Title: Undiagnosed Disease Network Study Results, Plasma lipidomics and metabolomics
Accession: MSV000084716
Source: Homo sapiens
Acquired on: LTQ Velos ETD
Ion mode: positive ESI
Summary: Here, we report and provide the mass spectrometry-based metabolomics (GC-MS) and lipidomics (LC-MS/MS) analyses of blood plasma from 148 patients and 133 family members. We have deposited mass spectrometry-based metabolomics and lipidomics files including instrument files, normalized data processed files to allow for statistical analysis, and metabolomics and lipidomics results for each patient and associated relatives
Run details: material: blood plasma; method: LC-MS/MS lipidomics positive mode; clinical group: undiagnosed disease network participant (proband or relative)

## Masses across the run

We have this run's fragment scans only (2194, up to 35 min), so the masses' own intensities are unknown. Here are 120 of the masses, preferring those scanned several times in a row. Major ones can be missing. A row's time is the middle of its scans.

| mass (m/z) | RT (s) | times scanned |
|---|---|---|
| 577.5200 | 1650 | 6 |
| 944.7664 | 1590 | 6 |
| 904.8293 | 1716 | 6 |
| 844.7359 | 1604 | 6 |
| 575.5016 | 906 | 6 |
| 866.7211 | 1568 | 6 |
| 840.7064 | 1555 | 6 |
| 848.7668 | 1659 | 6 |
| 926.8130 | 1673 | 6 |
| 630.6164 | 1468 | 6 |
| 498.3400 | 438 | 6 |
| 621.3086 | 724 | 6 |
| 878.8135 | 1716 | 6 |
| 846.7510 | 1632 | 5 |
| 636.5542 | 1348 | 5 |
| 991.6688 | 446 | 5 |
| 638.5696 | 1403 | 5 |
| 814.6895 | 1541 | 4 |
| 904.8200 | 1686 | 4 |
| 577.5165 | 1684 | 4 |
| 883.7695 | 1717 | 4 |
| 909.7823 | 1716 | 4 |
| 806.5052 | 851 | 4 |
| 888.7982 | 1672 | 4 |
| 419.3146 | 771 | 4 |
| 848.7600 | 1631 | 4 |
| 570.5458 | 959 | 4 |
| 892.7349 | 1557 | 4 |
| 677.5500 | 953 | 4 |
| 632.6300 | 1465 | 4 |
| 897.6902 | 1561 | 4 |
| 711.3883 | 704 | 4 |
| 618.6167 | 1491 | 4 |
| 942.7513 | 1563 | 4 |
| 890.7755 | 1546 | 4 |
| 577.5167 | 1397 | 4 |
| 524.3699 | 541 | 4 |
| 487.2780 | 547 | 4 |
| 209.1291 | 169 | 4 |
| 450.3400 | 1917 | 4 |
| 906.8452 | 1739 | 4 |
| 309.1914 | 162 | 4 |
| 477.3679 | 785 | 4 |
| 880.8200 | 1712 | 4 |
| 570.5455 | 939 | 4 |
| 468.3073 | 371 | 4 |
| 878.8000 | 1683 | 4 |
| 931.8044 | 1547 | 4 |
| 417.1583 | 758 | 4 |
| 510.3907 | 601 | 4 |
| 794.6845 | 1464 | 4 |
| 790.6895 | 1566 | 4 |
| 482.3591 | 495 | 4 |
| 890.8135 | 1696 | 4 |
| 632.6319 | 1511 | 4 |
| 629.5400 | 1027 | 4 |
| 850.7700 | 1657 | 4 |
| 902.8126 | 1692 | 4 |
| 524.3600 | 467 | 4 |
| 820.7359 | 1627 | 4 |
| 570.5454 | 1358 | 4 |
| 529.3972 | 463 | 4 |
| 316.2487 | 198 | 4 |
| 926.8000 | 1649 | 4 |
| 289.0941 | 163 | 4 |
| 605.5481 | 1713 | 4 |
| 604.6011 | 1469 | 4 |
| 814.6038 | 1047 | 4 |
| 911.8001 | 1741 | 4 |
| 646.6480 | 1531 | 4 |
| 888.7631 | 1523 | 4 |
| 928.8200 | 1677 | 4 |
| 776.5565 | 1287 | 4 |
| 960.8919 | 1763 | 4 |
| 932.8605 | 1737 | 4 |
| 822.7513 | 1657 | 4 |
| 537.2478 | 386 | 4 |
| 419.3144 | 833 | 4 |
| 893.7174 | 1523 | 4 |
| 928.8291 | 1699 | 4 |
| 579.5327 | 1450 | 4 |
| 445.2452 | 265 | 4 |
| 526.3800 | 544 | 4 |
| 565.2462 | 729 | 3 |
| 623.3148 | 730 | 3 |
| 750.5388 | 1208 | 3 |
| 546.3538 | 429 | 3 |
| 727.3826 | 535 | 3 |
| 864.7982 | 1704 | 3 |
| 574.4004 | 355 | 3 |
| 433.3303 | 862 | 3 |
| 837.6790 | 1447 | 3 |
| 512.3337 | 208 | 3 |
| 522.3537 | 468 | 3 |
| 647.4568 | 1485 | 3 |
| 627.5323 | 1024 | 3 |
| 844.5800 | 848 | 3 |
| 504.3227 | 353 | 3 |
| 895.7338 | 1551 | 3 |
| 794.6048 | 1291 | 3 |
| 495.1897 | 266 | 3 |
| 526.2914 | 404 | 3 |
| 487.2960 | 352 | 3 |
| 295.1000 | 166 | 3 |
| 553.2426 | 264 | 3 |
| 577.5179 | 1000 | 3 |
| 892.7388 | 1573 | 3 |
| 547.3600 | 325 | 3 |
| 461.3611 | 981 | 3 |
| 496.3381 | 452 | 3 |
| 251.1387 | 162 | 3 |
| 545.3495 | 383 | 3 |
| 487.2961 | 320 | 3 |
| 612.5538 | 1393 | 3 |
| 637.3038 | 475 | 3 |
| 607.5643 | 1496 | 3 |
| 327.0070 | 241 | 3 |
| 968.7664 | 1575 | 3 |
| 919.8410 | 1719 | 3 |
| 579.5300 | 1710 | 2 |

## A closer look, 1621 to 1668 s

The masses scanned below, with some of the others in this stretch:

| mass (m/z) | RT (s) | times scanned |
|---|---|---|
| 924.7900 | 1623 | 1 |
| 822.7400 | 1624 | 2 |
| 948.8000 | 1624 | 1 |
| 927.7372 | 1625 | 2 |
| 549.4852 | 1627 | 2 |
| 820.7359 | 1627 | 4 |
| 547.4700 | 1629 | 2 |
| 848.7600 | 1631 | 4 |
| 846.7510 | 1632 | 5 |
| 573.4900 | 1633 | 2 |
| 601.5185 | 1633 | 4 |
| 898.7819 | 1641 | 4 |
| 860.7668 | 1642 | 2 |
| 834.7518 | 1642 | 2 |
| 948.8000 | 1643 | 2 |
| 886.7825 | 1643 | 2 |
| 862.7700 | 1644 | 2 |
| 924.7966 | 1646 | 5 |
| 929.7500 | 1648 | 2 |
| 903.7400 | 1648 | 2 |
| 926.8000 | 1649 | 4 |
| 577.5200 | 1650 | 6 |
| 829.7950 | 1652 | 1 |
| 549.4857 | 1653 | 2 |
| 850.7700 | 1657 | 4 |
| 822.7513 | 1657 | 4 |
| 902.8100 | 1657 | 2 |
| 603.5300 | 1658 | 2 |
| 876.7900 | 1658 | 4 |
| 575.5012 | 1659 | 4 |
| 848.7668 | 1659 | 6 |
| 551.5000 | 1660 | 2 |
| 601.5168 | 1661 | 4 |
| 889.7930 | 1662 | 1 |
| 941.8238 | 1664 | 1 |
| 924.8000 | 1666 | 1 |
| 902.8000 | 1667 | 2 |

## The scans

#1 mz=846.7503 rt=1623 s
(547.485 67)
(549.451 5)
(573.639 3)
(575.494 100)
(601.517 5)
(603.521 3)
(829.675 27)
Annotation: Best ion formula, uncertain: C53H100NO6+.

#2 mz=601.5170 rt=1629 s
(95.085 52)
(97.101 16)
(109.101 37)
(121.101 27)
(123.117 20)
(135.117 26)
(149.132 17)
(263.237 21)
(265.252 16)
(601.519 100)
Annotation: Best ion formula, uncertain: C39H69O4+.

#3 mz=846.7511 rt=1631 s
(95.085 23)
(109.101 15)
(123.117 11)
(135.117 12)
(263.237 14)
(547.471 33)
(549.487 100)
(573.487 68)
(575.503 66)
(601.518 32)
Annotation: Level 3: TG 50:3 | C53H96O6 | [M+NH4]+.

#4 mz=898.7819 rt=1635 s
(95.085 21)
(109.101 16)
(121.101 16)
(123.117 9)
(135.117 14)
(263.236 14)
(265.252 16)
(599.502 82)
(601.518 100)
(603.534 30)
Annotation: Lipid: TG 54:5 (C57H100O6, [M+NH4]+). Sum composition; the individual chains are not resolved.

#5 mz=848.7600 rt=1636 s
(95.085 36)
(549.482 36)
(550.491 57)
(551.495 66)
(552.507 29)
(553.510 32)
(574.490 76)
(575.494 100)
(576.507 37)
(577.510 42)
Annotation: The ion is C53H100NO6+. The selected precursor is its M+2 isotope peak.

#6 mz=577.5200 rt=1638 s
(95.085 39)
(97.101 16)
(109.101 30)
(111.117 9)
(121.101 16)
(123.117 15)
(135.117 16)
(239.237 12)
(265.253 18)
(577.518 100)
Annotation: The ion is C37H69O4+. Class: Glycerolipids.

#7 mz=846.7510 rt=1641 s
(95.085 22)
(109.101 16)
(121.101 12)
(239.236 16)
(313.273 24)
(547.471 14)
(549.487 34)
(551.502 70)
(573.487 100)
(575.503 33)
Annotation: triacylglycerol; TG 50:3; C53H96O6; [M+NH4]+.

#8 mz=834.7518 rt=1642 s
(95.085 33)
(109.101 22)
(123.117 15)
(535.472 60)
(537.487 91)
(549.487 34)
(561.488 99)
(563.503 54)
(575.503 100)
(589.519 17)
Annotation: Level 3: TG 49:2 | C52H96O6 | [M+NH4]+. Sum composition; the individual chains are not resolved.

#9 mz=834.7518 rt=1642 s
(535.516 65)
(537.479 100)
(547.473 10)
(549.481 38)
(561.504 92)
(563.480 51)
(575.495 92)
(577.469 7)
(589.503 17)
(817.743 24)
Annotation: The ion is C52H100NO6+.

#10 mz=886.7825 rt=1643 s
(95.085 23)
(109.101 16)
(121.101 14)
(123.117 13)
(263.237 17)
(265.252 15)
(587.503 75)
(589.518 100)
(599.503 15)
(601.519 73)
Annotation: Level 3: TG 53:4 | C56H100O6 | [M+NH4]+.

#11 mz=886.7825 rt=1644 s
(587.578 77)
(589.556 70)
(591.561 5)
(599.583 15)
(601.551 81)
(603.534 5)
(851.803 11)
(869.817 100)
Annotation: Best ion formula, uncertain: C56H104NO6+.

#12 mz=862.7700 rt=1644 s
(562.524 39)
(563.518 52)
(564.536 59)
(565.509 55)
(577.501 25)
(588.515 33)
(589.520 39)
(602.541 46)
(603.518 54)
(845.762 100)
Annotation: Best ion formula, uncertain: C54H102NO6+. The selected precursor is its M+2 isotope peak.

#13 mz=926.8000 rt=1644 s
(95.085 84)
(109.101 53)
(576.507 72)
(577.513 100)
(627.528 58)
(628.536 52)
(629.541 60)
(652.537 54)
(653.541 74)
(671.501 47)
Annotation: Best ion formula, uncertain: C59H106NO6+. The selected precursor is its M+2 isotope peak.

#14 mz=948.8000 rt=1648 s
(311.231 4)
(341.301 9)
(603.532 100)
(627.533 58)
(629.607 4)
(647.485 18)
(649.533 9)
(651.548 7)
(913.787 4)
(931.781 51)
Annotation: C61H106NO6+; most likely C61H102O6 as [M+NH4]+. No structure assigned.

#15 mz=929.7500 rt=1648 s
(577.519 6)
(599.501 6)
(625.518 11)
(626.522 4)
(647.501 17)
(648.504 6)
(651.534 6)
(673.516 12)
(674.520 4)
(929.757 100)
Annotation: Best ion formula, uncertain: C59H102NaO6+.

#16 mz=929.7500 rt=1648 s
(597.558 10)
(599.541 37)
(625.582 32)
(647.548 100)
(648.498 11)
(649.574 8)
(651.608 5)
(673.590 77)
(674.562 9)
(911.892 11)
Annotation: The ion is C59H102NaO6+. This scan alone may not settle the call.

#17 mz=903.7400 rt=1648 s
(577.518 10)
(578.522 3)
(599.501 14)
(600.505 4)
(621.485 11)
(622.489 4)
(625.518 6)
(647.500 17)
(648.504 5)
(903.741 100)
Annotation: C57H100NaO6+; most likely C57H100O6 as [M+Na]+. No structure assigned. Class: Glycerolipids.

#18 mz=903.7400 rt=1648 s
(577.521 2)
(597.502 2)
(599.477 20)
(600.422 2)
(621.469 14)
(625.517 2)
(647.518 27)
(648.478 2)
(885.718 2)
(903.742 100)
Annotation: The ion is C57H100NaO6+. This scan alone may not settle the call.

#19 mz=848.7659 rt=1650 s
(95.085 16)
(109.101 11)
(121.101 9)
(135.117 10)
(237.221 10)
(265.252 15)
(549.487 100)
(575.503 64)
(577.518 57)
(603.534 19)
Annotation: Level 3: TG 50:2 | C53H98O6 | [M+NH4]+. Only the total of carbons and double bonds is known.

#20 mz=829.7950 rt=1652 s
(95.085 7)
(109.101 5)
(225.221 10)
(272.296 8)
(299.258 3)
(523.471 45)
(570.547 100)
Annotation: Fragments with one fitting formula: 109.101 C8H13+, 95.085 C7H11+.

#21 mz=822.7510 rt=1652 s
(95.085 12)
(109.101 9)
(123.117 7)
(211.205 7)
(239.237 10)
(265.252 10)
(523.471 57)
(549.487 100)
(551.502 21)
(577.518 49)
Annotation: [M+NH4]+ of TG 48:1, C51H96O6 (rule-based lipid annotation). Sum composition; the individual chains are not resolved.

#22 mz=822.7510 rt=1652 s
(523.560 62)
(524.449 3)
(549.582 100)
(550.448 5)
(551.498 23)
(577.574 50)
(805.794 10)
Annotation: The ion is C51H100NO6+. This scan alone may not settle the call.

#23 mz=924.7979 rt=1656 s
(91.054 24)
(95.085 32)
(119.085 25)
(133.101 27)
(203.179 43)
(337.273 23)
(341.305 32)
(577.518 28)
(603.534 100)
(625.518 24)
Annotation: [M+NH4]+ of TG 56:6, C59H102O6 (rule-based lipid annotation).

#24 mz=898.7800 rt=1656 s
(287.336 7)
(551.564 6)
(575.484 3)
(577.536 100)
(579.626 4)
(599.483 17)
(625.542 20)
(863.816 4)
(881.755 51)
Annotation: Precursor loses NH3 to 881.755. Best ion formula, uncertain: C57H104NO6+.

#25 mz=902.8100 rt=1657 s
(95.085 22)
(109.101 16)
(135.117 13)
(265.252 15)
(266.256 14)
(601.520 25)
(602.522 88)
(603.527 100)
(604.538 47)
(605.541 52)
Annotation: The ion is C57H108NO6+. This scan alone may not settle the call.

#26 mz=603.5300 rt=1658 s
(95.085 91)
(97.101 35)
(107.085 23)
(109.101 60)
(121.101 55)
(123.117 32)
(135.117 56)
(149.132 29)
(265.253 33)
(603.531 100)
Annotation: The ion is C39H71O4+.

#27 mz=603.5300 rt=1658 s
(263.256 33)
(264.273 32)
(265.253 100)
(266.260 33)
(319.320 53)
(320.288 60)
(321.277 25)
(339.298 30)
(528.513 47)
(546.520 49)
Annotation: The ion is C39H71O4+. This scan alone may not settle the call.

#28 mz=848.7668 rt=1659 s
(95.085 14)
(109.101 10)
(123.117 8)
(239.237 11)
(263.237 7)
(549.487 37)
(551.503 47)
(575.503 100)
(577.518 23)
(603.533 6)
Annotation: [M+NH4]+ of TG 50:2, C53H98O6 (rule-based lipid annotation). Only the total of carbons and double bonds is known.

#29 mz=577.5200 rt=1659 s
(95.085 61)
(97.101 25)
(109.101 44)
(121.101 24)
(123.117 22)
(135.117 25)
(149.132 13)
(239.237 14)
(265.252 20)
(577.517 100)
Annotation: The ion is C37H69O4+.

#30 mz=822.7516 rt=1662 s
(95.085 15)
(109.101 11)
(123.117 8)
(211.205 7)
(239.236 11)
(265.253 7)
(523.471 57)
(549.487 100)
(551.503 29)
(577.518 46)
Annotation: triacylglycerol; TG 48:1; C51H96O6; [M+NH4]+.

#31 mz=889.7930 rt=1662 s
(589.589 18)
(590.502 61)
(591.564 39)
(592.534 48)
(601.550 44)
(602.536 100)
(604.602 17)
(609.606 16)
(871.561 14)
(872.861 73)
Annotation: Best ion formula, uncertain: C55H105N2O6+. Another ion of the same compound would help confirm this.

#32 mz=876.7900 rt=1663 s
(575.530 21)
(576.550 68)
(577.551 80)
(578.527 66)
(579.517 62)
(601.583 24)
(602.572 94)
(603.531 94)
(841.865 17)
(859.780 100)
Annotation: The ion is C55H104NO6+. The selected precursor is its M+2 isotope peak.

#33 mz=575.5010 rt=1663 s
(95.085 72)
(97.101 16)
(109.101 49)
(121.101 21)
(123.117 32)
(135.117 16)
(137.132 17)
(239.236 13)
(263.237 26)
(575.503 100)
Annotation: The ion is C37H67O4+. Class: Glycerolipids.

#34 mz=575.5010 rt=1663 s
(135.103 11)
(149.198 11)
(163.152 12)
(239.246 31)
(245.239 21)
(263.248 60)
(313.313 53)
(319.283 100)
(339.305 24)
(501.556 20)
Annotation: The ion is C37H67O4+. This scan alone may not settle the call.

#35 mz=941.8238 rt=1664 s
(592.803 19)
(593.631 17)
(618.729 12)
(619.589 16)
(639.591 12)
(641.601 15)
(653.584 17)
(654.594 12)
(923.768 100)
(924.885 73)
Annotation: Best ion formula, uncertain: C59H109N2O6+. Another ion of the same compound would help confirm this.

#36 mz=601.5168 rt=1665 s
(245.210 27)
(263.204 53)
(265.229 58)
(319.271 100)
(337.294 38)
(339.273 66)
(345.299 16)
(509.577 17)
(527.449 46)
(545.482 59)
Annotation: Best ion formula, uncertain: C39H69O4+. This scan alone may not settle the call. Much of the strong signal is not assigned to this ion.

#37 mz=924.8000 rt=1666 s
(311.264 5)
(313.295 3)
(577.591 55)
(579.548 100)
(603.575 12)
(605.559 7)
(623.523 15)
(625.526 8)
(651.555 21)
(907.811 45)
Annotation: Best ion formula, uncertain: C59H106NO6+.

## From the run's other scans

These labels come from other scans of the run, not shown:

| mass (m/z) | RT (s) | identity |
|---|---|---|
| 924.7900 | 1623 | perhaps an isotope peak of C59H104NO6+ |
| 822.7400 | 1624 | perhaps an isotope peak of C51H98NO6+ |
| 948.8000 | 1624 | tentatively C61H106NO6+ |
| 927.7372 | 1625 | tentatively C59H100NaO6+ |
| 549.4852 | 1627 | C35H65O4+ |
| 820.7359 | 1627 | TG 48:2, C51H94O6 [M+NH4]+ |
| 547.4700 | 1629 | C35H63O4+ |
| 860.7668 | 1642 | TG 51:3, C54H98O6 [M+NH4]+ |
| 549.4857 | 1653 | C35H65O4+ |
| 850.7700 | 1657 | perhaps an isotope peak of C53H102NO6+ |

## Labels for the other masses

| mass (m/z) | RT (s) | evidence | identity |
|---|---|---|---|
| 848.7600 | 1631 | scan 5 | perhaps an isotope peak of C53H100NO6+ |
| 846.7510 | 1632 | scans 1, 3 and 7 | TG 50:3, C53H96O6 [M+NH4]+ |
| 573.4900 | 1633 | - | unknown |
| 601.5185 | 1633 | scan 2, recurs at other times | tentatively C39H69O4+ (perhaps background, or a peak's tail) |
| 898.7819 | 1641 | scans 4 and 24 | TG 54:5, C57H100O6 [M+NH4]+ |
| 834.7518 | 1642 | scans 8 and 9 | TG 49:2, C52H96O6 [M+NH4]+ |
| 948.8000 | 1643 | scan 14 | probably C61H102O6 [M+NH4]+ |
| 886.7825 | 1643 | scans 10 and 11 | TG 53:4, C56H100O6 [M+NH4]+ |
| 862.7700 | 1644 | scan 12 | perhaps an isotope peak of C54H102NO6+ |
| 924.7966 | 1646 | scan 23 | TG 56:6, C59H102O6 [M+NH4]+ |
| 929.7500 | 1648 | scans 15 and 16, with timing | probably [M+Na]+ of the molecule that gives 924.7966 (TG 56:6) |
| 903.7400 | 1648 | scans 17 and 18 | probably C57H100O6 [M+Na]+ |
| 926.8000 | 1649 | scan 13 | perhaps an isotope peak of C59H106NO6+ |
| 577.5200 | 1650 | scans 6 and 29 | C37H69O4+ |
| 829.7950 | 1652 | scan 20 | unknown |
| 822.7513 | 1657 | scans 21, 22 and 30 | TG 48:1, C51H96O6 [M+NH4]+ |
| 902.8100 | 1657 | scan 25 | probably C57H108NO6+ |
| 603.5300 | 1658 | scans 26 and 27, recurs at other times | C39H71O4+ (perhaps background, or a peak's tail) |
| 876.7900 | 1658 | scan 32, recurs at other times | perhaps an isotope peak of C55H104NO6+ (perhaps background, or a peak's tail) |
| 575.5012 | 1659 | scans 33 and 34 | C37H67O4+ |
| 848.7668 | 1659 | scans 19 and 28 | TG 50:2, C53H98O6 [M+NH4]+ |
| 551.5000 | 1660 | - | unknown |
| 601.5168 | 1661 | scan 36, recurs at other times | tentatively C39H69O4+ (the spectrum may be mixed) (perhaps background, or a peak's tail) |
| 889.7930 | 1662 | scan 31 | tentatively C55H105N2O6+ |
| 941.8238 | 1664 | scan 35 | tentatively C59H109N2O6+ |
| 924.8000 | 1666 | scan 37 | tentatively C59H106NO6+ |
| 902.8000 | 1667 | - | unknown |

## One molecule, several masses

- At 1646 s, 2 masses probably come from one molecule, TG 56:6 (C59H102O6): 924.7966 [M+NH4]+ and 929.7500 [M+Na]+.